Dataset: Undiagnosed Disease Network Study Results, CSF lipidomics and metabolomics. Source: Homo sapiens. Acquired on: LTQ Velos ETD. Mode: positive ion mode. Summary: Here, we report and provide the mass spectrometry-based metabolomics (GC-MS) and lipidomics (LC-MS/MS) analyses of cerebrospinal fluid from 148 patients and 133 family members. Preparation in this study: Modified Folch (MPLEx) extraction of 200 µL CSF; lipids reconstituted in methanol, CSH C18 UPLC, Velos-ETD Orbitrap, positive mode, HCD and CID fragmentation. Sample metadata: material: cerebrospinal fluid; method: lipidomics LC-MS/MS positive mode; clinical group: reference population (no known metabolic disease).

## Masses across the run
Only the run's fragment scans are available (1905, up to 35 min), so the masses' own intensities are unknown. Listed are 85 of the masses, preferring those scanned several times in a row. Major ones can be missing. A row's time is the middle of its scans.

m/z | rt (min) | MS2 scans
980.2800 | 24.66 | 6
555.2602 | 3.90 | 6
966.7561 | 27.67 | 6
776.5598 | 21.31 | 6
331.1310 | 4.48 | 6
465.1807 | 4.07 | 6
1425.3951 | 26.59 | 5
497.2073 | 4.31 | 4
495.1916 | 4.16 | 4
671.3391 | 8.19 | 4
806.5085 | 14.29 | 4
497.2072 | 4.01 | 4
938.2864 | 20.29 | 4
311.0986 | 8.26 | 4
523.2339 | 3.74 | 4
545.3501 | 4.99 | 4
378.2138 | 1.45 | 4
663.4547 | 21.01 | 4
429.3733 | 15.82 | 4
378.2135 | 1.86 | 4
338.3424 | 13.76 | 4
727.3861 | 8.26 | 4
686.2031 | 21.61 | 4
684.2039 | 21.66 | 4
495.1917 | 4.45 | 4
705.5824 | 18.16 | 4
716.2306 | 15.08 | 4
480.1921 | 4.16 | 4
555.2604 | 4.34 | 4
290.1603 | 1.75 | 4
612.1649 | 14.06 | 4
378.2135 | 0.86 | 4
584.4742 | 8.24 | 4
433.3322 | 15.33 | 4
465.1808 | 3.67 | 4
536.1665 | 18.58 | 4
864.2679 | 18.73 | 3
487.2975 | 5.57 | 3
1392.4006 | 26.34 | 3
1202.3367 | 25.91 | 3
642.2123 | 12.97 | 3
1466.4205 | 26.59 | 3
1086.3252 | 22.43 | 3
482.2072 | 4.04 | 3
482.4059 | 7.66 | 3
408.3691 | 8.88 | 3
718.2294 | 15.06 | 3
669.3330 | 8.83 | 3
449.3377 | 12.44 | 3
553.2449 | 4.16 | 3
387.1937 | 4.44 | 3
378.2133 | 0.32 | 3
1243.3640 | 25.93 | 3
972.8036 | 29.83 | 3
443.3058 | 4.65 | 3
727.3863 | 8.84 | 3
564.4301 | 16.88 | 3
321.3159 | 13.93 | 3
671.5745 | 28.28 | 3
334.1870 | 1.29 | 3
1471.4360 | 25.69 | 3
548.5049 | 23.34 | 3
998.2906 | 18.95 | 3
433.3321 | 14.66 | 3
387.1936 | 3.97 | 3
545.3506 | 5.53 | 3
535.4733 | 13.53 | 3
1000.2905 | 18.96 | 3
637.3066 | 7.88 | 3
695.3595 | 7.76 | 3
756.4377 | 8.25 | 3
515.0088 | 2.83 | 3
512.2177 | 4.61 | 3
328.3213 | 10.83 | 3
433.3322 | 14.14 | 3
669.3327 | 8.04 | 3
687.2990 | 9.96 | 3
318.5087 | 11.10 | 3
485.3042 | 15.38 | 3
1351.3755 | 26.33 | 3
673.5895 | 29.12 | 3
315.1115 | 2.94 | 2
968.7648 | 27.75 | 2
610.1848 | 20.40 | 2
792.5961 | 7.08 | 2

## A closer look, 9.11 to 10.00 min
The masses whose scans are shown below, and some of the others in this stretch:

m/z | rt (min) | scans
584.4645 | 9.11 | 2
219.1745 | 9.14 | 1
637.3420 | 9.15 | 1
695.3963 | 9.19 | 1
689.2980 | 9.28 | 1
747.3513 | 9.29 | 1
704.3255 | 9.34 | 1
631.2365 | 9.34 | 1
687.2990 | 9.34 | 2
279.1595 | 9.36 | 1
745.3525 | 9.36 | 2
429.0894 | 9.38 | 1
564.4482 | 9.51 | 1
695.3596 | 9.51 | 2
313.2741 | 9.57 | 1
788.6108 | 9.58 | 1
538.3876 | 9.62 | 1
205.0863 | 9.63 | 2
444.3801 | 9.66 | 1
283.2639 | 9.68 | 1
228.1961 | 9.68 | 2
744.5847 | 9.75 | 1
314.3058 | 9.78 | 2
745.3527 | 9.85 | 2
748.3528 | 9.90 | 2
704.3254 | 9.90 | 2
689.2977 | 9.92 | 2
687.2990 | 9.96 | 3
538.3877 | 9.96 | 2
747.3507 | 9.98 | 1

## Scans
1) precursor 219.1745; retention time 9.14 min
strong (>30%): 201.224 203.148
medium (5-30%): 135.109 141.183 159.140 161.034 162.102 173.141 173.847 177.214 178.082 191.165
Ion formula probably C15H23O+. A better scan would help confirm this.

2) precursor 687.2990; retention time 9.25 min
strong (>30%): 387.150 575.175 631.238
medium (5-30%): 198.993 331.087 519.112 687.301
Losses from the precursor: C4H8 to 631.238. Candidate ion formulas, none certain: C29H52O16P+ 0.19.

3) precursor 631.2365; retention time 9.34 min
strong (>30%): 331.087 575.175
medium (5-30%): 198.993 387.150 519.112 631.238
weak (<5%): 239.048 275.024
Losses from the precursor: C4H8 to 575.175. Candidate ion formulas, none certain: C25H44O16P+ 0.22.

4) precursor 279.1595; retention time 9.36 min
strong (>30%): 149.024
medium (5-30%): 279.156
[M+H]+ of C16H22O4; a weak lead is Dibutyl phthalate, CCCCOC(=O)c1ccccc1C(=O)OCCCC or something close to it. Class: Benzene and substituted derivatives.
Fragment ions:
279.156 precursor
149.024 C8H5O3+

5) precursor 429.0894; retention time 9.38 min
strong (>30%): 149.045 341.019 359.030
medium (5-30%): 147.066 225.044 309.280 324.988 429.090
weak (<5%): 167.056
Likely siloxane background ion.

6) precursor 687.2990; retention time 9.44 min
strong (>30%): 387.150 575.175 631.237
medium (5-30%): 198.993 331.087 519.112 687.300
Losses from the precursor: C4H8 to 631.237. Candidate ion formulas, none certain: C29H52O16P+ 0.23.

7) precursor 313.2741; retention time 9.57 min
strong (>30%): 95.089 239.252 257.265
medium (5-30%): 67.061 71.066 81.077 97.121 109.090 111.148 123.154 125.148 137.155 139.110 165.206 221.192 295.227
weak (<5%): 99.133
Ion formula probably C19H37O3+. A better scan would help confirm this.

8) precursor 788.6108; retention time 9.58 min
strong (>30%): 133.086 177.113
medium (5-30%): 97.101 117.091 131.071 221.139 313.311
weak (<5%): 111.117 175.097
[M+NH4]+ of C40H82O13; a weak lead is CCCCCCCCCCCCCCCCOCCOCCOCCOCCOCCOCCOCCOCCOCCOCCOCCOCCO or something close to it. Class: Organooxygen compounds.
Fragment ions:
313.311 C20H41O2+
221.139 C10H21O5+
177.113 C8H17O4+
133.086 C6H13O3+
131.071 C6H11O3+
117.091 C6H13O2+
111.117 C8H15+
97.101 C7H13+

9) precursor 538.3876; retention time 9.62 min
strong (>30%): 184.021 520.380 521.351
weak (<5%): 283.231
Ion formula C27H57NO7P+; adduct and structure open. A better scan would help confirm this.

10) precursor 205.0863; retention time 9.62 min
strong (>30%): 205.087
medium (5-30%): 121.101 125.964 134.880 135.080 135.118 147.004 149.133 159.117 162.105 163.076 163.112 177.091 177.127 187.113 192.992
Ion formula probably C12H13O3+. A better scan would help confirm this.

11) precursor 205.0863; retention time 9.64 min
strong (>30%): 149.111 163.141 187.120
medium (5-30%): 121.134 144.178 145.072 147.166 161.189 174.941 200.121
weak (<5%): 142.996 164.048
Ion formula probably C12H13O3+. A better scan would help confirm this. Some main peaks are unassigned, so the spectrum may be mixed.

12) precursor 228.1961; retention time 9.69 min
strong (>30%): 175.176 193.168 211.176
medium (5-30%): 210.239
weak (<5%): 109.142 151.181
Ion formula probably C13H26NO2+. A better scan would help confirm this. Some main peaks are unassigned, so the spectrum may be mixed.

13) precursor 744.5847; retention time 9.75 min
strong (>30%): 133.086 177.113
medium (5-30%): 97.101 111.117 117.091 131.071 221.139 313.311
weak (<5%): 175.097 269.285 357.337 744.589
[M+NH4]+ of C38H78O12; a weak lead is CCCCCCCCCCCCCCCCOCCOCCOCCOCCOCCOCCOCCOCCOCCOCCOCCO or something close to it.
Fragment ions:
744.589 precursor
313.311 C20H41O2+
221.139 C10H21O5+
177.113 C8H17O4+
133.086 C6H13O3+
131.071 C6H11O3+
117.091 C6H13O2+
111.117 C8H15+
97.101 C7H13+

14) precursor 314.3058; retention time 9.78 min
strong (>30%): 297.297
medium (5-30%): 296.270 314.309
Ion formula probably C19H40NO2+. Some main peaks are unassigned, so the spectrum may be mixed.

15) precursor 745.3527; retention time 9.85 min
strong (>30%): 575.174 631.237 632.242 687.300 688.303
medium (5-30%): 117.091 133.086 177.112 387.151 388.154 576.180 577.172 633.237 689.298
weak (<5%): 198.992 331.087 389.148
No confident match or formula.

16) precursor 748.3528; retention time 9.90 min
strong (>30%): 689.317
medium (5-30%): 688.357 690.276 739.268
Candidate ion formulas, none certain: C38H54NO14+ 0.11.

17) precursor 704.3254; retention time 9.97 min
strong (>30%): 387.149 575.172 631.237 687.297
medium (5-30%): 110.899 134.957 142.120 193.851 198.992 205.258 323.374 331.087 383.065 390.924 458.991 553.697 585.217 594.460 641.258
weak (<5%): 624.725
Losses from the precursor: NH3 to 687.297. Candidate ion formulas, none certain: C36H50NO13+ 0.30.

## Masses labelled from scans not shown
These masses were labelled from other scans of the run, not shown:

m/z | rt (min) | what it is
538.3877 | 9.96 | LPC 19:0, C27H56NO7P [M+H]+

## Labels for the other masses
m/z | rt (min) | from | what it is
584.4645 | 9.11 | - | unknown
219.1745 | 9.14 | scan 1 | tentatively C15H23O+
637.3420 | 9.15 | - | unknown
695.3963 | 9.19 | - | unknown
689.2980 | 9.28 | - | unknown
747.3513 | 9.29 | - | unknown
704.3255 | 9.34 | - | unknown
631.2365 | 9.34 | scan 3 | unknown
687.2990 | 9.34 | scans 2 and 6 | unknown
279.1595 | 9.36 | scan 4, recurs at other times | tentatively Dibutyl phthalate or an isomer, C16H22O4 [M+H]+, usually a lab contaminant (perhaps background, or a peak's tail)
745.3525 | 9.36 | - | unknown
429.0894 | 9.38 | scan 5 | probably a siloxane background ion
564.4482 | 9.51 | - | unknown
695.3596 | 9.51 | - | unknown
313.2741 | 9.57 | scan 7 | tentatively C19H37O3+
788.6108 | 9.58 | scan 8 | tentatively CCCCCCCCCCCCCCCCOCCOCCOCCOCCOCCOCCOCCOCCOCCOCCOCCOCCO or an isomer, C40H82O13 [M+NH4]+, usually a lab contaminant
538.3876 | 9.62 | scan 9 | probably C27H57NO7P+
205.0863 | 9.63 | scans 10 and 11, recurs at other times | tentatively C12H13O3+ (perhaps background, or a peak's tail)
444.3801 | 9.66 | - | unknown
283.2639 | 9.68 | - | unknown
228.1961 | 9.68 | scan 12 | tentatively C13H26NO2+ (the spectrum may be mixed)
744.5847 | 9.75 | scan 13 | tentatively CCCCCCCCCCCCCCCCOCCOCCOCCOCCOCCOCCOCCOCCOCCOCCOCCO or an isomer, C38H78O12 [M+NH4]+, usually a lab contaminant
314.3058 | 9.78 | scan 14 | tentatively C19H40NO2+ (the spectrum may be mixed)
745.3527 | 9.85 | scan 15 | unknown
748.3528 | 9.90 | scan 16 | unknown
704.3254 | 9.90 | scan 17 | unknown
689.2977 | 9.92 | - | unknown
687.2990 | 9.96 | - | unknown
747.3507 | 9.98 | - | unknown